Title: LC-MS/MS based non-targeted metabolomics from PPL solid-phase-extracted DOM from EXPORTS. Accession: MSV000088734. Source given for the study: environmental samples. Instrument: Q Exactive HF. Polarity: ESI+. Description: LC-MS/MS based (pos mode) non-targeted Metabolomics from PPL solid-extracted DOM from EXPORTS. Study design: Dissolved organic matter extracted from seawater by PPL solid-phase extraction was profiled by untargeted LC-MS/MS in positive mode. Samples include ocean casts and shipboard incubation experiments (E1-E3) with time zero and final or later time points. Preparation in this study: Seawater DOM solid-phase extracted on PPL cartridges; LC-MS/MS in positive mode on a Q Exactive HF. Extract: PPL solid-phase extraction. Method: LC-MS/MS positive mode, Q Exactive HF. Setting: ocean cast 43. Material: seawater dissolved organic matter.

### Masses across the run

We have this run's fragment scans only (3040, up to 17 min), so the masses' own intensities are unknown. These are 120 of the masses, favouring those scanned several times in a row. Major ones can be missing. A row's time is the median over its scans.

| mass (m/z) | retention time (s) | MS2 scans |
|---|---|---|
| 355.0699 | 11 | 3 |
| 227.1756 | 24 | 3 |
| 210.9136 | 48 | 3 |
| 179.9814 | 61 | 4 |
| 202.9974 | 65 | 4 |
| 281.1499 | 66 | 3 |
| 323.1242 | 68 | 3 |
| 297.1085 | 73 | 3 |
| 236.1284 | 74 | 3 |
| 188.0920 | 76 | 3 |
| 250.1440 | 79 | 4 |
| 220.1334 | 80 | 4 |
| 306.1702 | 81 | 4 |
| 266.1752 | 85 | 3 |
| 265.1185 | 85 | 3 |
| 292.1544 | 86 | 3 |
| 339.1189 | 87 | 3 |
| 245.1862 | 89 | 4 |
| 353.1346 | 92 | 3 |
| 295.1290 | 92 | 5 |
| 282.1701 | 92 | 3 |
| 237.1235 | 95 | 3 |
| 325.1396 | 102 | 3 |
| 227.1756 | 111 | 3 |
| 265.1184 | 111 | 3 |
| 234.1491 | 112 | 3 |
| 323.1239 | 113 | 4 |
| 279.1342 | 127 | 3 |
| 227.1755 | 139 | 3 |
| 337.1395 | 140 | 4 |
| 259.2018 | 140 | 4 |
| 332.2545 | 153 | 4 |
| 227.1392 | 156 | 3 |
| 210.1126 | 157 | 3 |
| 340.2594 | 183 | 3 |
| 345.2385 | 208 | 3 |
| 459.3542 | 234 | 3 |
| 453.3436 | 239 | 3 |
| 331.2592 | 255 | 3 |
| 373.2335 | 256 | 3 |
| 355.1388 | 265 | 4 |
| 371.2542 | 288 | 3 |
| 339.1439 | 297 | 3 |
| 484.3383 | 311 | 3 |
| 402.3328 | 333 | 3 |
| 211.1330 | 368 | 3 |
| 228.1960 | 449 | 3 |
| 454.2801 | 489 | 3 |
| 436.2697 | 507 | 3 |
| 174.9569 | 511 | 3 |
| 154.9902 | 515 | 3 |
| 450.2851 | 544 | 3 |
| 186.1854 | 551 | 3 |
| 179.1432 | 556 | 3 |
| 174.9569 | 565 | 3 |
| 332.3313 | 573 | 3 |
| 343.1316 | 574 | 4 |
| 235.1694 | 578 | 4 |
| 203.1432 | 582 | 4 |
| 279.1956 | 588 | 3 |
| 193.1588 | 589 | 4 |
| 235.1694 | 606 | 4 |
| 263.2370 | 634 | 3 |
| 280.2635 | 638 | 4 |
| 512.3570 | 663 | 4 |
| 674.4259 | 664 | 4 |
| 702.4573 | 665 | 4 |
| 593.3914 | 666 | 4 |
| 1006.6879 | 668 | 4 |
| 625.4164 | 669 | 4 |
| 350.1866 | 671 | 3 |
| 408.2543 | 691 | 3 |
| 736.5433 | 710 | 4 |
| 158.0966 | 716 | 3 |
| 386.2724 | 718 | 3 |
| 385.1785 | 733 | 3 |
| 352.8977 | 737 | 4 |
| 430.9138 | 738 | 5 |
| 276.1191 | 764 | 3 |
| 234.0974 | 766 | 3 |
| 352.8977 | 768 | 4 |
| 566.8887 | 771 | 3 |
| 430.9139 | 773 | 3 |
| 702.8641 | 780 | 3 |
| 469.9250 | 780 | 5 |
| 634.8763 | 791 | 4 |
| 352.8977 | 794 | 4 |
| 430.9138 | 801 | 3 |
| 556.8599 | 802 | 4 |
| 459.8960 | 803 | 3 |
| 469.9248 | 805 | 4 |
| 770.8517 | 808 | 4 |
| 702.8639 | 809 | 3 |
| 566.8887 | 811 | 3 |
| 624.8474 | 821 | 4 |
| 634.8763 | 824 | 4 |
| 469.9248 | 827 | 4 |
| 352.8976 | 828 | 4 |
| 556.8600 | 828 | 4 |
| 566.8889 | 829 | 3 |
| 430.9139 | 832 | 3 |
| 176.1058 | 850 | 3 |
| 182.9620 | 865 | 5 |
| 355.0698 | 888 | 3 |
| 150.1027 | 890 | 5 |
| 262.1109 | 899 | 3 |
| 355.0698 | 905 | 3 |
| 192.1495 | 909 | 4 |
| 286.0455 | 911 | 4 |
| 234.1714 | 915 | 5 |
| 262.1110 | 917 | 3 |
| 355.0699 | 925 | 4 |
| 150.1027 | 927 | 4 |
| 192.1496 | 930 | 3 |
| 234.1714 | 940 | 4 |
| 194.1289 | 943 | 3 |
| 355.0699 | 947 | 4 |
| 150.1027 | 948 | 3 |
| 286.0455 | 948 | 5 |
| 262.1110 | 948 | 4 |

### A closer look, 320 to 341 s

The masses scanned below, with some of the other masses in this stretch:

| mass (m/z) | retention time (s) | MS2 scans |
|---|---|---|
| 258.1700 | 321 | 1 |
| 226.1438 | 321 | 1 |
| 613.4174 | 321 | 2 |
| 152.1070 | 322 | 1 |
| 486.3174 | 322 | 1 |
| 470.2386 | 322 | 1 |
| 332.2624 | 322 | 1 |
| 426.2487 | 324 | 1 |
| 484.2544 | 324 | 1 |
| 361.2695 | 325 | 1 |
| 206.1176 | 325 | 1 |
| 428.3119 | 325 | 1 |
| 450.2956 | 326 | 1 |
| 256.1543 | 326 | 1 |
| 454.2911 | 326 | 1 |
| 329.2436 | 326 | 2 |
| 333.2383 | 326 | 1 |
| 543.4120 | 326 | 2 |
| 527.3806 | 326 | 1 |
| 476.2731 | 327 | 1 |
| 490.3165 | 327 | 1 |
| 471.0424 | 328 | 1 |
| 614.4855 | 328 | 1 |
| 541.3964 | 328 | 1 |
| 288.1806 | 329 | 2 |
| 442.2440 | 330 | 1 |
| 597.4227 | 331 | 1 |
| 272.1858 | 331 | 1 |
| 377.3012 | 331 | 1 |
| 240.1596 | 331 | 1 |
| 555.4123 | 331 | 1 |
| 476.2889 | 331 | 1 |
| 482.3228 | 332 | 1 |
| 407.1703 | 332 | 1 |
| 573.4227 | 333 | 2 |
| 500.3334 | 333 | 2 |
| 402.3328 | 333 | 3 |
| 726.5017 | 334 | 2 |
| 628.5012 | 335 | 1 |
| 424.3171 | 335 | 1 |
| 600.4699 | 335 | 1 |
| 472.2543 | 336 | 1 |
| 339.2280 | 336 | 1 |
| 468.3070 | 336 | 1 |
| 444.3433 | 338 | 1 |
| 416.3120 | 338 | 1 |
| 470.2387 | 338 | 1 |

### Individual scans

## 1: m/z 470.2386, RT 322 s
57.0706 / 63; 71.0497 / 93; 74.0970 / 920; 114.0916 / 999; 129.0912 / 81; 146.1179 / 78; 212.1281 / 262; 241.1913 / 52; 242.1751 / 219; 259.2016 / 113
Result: Fragments with one fitting formula: 146.1179 C7H16NO2+, 129.0912 C7H13O2+, 114.0916 C6H12NO+, 74.0970 C4H12N+, 71.0497 C4H7O+.

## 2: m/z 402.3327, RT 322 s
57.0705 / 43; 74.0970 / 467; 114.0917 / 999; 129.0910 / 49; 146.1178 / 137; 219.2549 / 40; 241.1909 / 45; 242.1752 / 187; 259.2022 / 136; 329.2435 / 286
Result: Fragments with one fitting formula: 146.1178 C7H16NO2+, 114.0917 C6H12NO+, 74.0970 C4H12N+. Tentative formulas, best first: C21H44N3O4+, score 0.09.

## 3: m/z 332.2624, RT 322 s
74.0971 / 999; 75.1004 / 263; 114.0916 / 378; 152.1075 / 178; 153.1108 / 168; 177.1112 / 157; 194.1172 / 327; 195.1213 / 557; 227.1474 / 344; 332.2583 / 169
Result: Fragments with one fitting formula: 114.0916 C6H12NO+, 74.0971 C4H12N+.

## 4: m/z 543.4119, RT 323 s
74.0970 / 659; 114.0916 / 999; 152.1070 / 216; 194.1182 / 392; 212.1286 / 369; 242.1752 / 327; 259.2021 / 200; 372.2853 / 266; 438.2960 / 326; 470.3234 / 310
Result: Fragments with one fitting formula: 114.0916 C6H12NO+, 74.0970 C4H12N+. Tentative formulas, best first: C28H55N4O6+, score 0.14.

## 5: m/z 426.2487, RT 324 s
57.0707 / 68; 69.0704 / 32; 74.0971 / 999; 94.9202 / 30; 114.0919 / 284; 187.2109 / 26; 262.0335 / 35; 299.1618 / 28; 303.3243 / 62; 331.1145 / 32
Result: Fragments with one fitting formula: 114.0919 C6H12NO+, 74.0971 C4H12N+. Tentative formulas, best first: C22H36NO7+, score 0.65.

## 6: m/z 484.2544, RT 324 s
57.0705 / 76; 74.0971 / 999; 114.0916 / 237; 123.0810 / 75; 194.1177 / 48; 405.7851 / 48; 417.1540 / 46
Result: Tentative formulas, best first: C24H38NO9+, score 0.84. If C24H38NO9+: fragment formulas: 194.1177 C11H16NO2+, 123.0810 C8H11O+, 57.0705 C4H9+.

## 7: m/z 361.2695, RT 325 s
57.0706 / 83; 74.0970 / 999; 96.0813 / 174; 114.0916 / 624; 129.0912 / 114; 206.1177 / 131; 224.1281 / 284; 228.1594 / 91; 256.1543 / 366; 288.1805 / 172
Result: Fragments with one fitting formula: 129.0912 C7H13O2+, 114.0916 C6H12NO+, 96.0813 C6H10N+, 74.0970 C4H12N+.

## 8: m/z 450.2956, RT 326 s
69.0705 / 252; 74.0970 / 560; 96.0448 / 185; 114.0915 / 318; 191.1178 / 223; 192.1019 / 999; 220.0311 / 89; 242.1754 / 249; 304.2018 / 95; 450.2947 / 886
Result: Ion C22H41N3NaO5+, likely [M+Na]+ of C22H41N3O5; structure open. Likely class: Fatty Acyls. This ion alone may not settle the call.
Assigned peaks: m/z 450.2947 C22H41N3NaO5+ precursor; m/z 242.1754 C13H24NO3+; m/z 192.1019 C11H14NO2+; m/z 191.1178 C11H15N2O+; m/z 114.0915 C6H12NO+; m/z 96.0448 C5H6NO+; m/z 74.0970 C4H12N+; m/z 69.0705 C5H9+

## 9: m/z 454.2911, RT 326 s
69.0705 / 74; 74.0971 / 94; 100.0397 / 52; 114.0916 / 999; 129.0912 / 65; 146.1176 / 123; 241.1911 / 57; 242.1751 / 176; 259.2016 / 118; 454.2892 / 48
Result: Ion C23H40N3O6+, likely [M+H]+ of C23H39N3O6; structure open.
Ranked candidates for C23H39N3O6 [M+H]+: COC(=O)CCCCCNC(=O)CCCCCNC(=O)CCCCCN1C(=O)CCC1=O (in silico) 11%; not listed 89%
Assigned peaks: m/z 454.2892 C23H40N3O6+ precursor; m/z 259.2016 C13H27N2O3+; m/z 242.1751 C13H24NO3+; m/z 241.1911 C13H25N2O2+; m/z 146.1176 C7H16NO2+; m/z 129.0912 C7H13O2+; m/z 114.0916 C6H12NO+; m/z 100.0397 C4H6NO2+; m/z 74.0971 C4H12N+; m/z 69.0705 C5H9+

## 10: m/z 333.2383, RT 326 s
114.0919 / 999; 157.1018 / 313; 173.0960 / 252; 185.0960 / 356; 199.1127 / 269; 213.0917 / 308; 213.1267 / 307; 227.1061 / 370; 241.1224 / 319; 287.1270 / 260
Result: Composition C16H33N2O5+; not identified further. This ion alone may not settle the call.

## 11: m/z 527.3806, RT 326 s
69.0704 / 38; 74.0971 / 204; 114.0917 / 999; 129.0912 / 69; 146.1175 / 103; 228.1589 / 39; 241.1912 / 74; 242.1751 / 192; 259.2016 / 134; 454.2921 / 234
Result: Ion C27H51N4O6+, likely [M+H]+ of C27H50N4O6; structure open. Likely class: Fatty Acyls.
Assigned peaks: m/z 454.2921 C23H40N3O6+ (C4H11N lost); m/z 242.1751 C13H24NO3+; m/z 241.1912 C13H25N2O2+; m/z 146.1175 C7H16NO2+; m/z 129.0912 C7H13O2+; m/z 114.0917 C6H12NO+; m/z 74.0971 C4H12N+

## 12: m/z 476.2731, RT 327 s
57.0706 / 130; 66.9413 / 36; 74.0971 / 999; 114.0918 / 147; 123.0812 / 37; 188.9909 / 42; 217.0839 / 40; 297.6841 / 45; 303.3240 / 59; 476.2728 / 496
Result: Comes out with scan 9, and together they fit one molecule, C23H39N3O6, as [M+H]+ there and [M+Na]+ here. So this ion is probably C23H39N3NaO6+.
Assigned peaks: m/z 476.2728 C23H39N3NaO6+ precursor; m/z 114.0918 C6H12NO+; m/z 74.0971 C4H12N+; m/z 57.0706 C4H9+

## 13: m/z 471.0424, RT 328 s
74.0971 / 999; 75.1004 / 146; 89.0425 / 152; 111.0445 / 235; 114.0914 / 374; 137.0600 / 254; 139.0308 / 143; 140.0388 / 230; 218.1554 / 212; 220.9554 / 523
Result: Fragments with one fitting formula: 114.0914 C6H12NO+, 111.0445 C6H7O2+, 74.0971 C4H12N+.

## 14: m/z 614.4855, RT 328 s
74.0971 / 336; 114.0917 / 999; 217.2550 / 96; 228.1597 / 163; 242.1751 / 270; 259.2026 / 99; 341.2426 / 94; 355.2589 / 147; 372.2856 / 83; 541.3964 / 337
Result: Fragments with one fitting formula: 114.0917 C6H12NO+, 74.0971 C4H12N+.

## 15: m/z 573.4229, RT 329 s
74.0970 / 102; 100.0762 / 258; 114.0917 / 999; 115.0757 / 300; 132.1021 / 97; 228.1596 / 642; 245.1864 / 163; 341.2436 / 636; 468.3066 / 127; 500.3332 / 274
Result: Ion C29H57N4O7+, likely [M+NH4]+ of C29H53N3O7; structure open. A better scan would help confirm this.
Ranked candidates for C29H53N3O7 [M+NH4]+: COC(=O)CCCCCNC(=O)CCCCCNC(=O)CCCCCNC(=O)CCCCC(=O)OC(C)(C)C (in silico) 11%; not listed 89%
Assigned peaks: m/z 245.1864 C12H25N2O3+; m/z 228.1596 C12H22NO3+; m/z 132.1021 C6H14NO2+; m/z 115.0757 C6H11O2+; m/z 114.0917 C6H12NO+; m/z 100.0762 C5H10NO+; m/z 74.0970 C4H12N+

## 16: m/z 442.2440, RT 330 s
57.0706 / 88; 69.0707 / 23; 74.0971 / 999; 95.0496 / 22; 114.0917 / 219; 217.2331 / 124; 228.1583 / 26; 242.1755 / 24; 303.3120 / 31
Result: Best ion formula, uncertain: C22H36NO8+. A better scan would help confirm this.
Assigned peaks: m/z 57.0706 C4H9+

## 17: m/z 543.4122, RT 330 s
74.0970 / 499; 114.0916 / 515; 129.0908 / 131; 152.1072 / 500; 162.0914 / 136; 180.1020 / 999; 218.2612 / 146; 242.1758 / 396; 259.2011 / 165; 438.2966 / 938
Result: Fragments with one fitting formula: 152.1072 C9H14NO+, 114.0916 C6H12NO+, 74.0970 C4H12N+.

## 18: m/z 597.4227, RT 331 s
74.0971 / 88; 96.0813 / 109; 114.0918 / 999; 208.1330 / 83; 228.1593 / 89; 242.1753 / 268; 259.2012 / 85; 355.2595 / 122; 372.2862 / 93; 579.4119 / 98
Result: Fragments with one fitting formula: 114.0918 C6H12NO+, 96.0813 C6H10N+, 74.0971 C4H12N+.

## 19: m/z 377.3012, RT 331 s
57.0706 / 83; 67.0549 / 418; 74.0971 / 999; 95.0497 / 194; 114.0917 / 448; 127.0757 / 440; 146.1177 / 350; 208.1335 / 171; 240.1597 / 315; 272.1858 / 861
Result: Fragments with one fitting formula: 146.1177 C7H16NO2+, 127.0757 C7H11O2+, 114.0917 C6H12NO+, 95.0497 C6H7O+, 74.0971 C4H12N+, 67.0549 C5H7+.

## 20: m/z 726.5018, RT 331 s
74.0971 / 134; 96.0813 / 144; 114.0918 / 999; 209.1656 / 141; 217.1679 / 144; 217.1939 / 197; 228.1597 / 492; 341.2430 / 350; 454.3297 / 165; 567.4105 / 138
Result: Fragments with one fitting formula: 114.0918 C6H12NO+, 96.0813 C6H10N+, 74.0971 C4H12N+.

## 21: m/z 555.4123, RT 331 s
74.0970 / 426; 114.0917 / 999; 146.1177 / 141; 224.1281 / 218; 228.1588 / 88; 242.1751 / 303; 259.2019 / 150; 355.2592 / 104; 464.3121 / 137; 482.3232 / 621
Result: Ion C29H55N4O6+, likely [M+H]+ of C29H54N4O6; structure open. A better scan would help confirm this.
Ranked candidates for C29H54N4O6 [M+H]+: CCCCC(=O)NCCCCCC(=O)NCCCCCC(=O)NCCCCCC(=O)NCCCCCC(=O)O (in silico) 13%; not listed 87%
Assigned peaks: m/z 482.3232 C25H44N3O6+ (C4H11N lost); m/z 259.2019 C13H27N2O3+; m/z 242.1751 C13H24NO3+; m/z 224.1281 C12H18NO3+; m/z 146.1177 C7H16NO2+; m/z 114.0917 C6H12NO+; m/z 74.0970 C4H12N+

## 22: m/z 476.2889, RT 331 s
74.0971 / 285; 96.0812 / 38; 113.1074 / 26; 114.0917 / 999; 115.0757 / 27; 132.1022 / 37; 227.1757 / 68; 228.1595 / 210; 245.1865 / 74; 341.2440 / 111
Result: Best ion formula, uncertain: C23H43ClN3O5+.
Ranked candidates for C23H42ClN3O5 [M+H]+: O=C(O)CCCCCNC(=O)CCCCCNC(=O)CCCCCNC(=O)CCCCCl (in silico) 15%; not listed 85%
Assigned peaks: m/z 341.2440 C18H33N2O4+; m/z 245.1865 C12H25N2O3+; m/z 228.1595 C12H22NO3+; m/z 227.1757 C12H23N2O2+; m/z 114.0917 C6H12NO+; m/z 74.0971 C4H12N+

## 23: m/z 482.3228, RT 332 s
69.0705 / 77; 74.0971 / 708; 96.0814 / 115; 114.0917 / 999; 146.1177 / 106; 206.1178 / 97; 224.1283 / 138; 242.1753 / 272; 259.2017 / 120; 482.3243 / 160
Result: Ion C25H44N3O6+, likely [M+H]+ of C25H43N3O6; structure open.
Assigned peaks: m/z 482.3243 C25H44N3O6+ precursor; m/z 259.2017 C13H27N2O3+; m/z 242.1753 C13H24NO3+; m/z 224.1283 C12H18NO3+; m/z 206.1178 C12H16NO2+; m/z 146.1177 C7H16NO2+; m/z 114.0917 C6H12NO+; m/z 96.0814 C6H10N+; m/z 74.0971 C4H12N+; m/z 69.0705 C5H9+

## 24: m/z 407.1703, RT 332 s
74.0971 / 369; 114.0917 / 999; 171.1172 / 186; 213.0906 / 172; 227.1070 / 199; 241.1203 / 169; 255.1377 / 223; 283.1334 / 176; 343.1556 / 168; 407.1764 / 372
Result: Best ion formula, uncertain: C21H27O8+.
Assigned peaks: m/z 407.1764 C21H27O8+ precursor; m/z 343.1556 C20H23O5+ (CH2O2 + H2O lost); m/z 283.1334 C18H19O3+; m/z 227.1070 C15H15O2+; m/z 171.1172 C13H15+

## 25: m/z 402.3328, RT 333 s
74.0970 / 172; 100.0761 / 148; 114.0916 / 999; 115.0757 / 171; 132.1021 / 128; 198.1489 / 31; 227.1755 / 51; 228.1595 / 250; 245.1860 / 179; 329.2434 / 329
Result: Best ion formula, uncertain: C21H44N3O4+.
Assigned peaks: m/z 245.1860 C12H25N2O3+; m/z 228.1595 C12H22NO3+; m/z 227.1755 C12H23N2O2+; m/z 132.1021 C6H14NO2+; m/z 115.0757 C6H11O2+; m/z 114.0916 C6H12NO+; m/z 100.0761 C5H10NO+; m/z 74.0970 C4H12N+

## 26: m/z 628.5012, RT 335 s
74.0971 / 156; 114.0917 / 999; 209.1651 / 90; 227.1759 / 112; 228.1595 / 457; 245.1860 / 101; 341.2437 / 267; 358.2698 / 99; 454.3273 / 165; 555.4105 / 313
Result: Fragments with one fitting formula: 114.0917 C6H12NO+, 74.0971 C4H12N+.

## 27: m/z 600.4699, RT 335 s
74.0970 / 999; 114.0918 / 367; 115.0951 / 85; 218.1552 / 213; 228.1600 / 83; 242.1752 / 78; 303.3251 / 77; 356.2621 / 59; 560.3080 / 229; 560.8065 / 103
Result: Fragments with one fitting formula: 114.0918 C6H12NO+, 74.0970 C4H12N+.

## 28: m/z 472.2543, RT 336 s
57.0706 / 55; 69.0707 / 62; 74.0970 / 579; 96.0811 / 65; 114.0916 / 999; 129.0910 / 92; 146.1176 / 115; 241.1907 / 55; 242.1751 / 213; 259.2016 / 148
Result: Fragments with one fitting formula: 129.0910 C7H13O2+, 114.0916 C6H12NO+, 96.0811 C6H10N+, 74.0970 C4H12N+, 57.0706 C4H9+.

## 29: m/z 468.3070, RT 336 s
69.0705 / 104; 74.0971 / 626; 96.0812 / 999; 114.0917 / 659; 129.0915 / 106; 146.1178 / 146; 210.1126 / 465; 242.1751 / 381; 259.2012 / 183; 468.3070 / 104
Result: Ion C24H42N3O6+, likely [M+H]+ of C24H41N3O6; structure open.
Ranked candidates for C24H41N3O6 [M+H]+: COC(=O)CCCCCNC(=O)CCCCCNC(=O)CCCCCN1C(=O)CC(C)C1=O (in silico) 14%; not listed 86%
Assigned peaks: m/z 468.3070 C24H42N3O6+ precursor; m/z 242.1751 C13H24NO3+; m/z 210.1126 C11H16NO3+; m/z 146.1178 C7H16NO2+; m/z 129.0915 C7H13O2+; m/z 114.0917 C6H12NO+; m/z 96.0812 C6H10N+; m/z 74.0971 C4H12N+; m/z 69.0705 C5H9+

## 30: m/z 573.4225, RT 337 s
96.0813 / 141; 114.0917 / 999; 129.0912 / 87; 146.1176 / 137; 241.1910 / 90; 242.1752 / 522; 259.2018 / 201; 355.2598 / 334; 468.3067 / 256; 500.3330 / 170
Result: Ion C29H57N4O7+, likely [M+NH4]+ of C29H53N3O7; structure open.
Ranked candidates for C29H53N3O7 [M+NH4]+: COC(=O)CCCCCNC(=O)CCCCCNC(=O)CCCCCNC(=O)CCCCC(=O)OC(C)(C)C (in silico) 14%; not listed 86%
Assigned peaks: m/z 355.2598 C19H35N2O4+; m/z 259.2018 C13H27N2O3+; m/z 242.1752 C13H24NO3+; m/z 241.1910 C13H25N2O2+; m/z 146.1176 C7H16NO2+; m/z 129.0912 C7H13O2+; m/z 114.0917 C6H12NO+; m/z 96.0813 C6H10N+

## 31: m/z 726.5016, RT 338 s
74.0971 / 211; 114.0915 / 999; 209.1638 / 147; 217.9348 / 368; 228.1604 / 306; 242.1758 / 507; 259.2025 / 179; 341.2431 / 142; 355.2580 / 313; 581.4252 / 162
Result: Best ion formula, uncertain: C37H68N5O9+.
Assigned peaks: m/z 341.2431 C16H31N5O3+•; m/z 259.2025 C13H27N2O3+; m/z 242.1758 C13H24NO3+; m/z 228.1604 C12H22NO3+; m/z 209.1638 C10H19N5+•; m/z 114.0915 C6H12NO+; m/z 74.0971 C4H12N+

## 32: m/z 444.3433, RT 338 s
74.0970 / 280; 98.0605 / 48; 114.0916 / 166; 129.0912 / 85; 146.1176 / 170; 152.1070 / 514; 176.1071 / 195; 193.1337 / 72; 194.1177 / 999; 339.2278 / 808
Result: Fragments with one fitting formula: 146.1176 C7H16NO2+, 129.0912 C7H13O2+, 114.0916 C6H12NO+, 74.0970 C4H12N+.

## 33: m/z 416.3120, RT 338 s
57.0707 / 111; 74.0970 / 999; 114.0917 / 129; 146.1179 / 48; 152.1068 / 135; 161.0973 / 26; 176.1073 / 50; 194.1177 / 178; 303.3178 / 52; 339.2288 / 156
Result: Best ion formula, uncertain: C21H42N3O5+. This ion alone may not settle the call.
Assigned peaks: m/z 339.2288 C18H31N2O4+; m/z 194.1177 C11H16NO2+; m/z 176.1073 C11H14NO+; m/z 152.1068 C9H14NO+; m/z 146.1179 C7H16NO2+; m/z 114.0917 C6H12NO+; m/z 74.0970 C4H12N+; m/z 57.0707 C4H9+

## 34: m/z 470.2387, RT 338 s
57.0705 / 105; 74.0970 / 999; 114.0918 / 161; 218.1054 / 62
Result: Fragments with one fitting formula: 114.0918 C6H12NO+, 74.0970 C4H12N+, 57.0705 C4H9+.

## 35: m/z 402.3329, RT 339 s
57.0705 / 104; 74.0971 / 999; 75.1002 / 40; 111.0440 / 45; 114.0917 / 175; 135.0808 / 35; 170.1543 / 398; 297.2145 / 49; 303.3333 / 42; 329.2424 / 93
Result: Fragments with one fitting formula: 170.1543 C10H20NO+, 114.0917 C6H12NO+, 74.0971 C4H12N+, 57.0705 C4H9+. Tentative formulas, best first: C21H44N3O4+, score 0.14.

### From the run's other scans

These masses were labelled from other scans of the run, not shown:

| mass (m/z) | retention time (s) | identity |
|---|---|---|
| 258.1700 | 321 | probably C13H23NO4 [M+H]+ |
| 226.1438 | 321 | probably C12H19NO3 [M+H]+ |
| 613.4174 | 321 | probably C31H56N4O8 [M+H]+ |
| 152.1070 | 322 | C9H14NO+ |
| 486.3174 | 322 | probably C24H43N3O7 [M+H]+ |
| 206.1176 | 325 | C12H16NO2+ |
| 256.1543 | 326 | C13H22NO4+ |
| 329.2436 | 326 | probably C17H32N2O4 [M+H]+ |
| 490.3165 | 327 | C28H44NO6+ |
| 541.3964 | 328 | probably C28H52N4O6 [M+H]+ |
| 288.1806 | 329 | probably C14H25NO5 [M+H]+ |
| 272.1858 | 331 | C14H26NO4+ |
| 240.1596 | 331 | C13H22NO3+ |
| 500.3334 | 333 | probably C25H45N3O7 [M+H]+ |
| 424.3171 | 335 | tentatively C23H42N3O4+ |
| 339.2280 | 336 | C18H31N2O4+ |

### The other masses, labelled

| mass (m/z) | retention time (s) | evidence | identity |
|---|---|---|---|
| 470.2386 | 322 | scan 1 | unknown |
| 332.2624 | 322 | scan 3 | unknown |
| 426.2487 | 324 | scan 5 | unknown |
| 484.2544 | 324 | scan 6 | unknown |
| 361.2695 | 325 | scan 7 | unknown |
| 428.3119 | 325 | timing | probably [M+H]+ of the molecule that gives 450.2956 (C22H41N3O5) |
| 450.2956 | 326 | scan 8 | probably C22H41N3O5 [M+Na]+ |
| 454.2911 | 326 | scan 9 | probably C23H39N3O6 [M+H]+ |
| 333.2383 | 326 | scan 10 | probably C16H33N2O5+ |
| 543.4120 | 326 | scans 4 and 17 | unknown |
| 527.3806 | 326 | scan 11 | probably C27H50N4O6 [M+H]+ |
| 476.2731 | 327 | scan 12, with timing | probably [M+Na]+ of the molecule that gives 454.2911 (C23H39N3O6) |
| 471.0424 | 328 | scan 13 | unknown |
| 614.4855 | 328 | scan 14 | unknown |
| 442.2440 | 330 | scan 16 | tentatively C22H36NO8+ |
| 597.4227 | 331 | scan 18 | unknown |
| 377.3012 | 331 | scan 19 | unknown |
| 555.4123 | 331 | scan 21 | probably C29H54N4O6 [M+H]+ |
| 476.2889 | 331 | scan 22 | tentatively C23H43ClN3O5+ |
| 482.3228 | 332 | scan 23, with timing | probably [M+H-H2O]+ of the molecule that gives 500.3334 (C25H45N3O7) |
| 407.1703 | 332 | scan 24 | tentatively C21H27O8+ |
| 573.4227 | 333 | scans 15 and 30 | probably C29H53N3O7 [M+NH4]+ |
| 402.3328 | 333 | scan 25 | tentatively C21H44N3O4+ |
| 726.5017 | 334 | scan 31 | tentatively C37H68N5O9+ |
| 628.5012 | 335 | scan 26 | unknown |
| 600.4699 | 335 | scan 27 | unknown |
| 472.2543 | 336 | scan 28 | unknown |
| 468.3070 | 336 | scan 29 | probably C24H41N3O6 [M+H]+ |
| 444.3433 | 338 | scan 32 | unknown |
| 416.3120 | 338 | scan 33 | tentatively C21H42N3O5+ |
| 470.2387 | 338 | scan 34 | unknown |

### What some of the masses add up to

- At 326 s, 2 masses probably come from one molecule, C22H41N3O5: 450.2956 [M+Na]+ and 428.3119 [M+H]+.
- At 326 s, 2 masses probably come from one molecule, C23H39N3O6: 454.2911 [M+H]+ and 476.2731 [M+Na]+.
- At 333 s, 2 masses probably come from one molecule, C25H45N3O7: 500.3334 [M+H]+ and 482.3228 [M+H-H2O]+.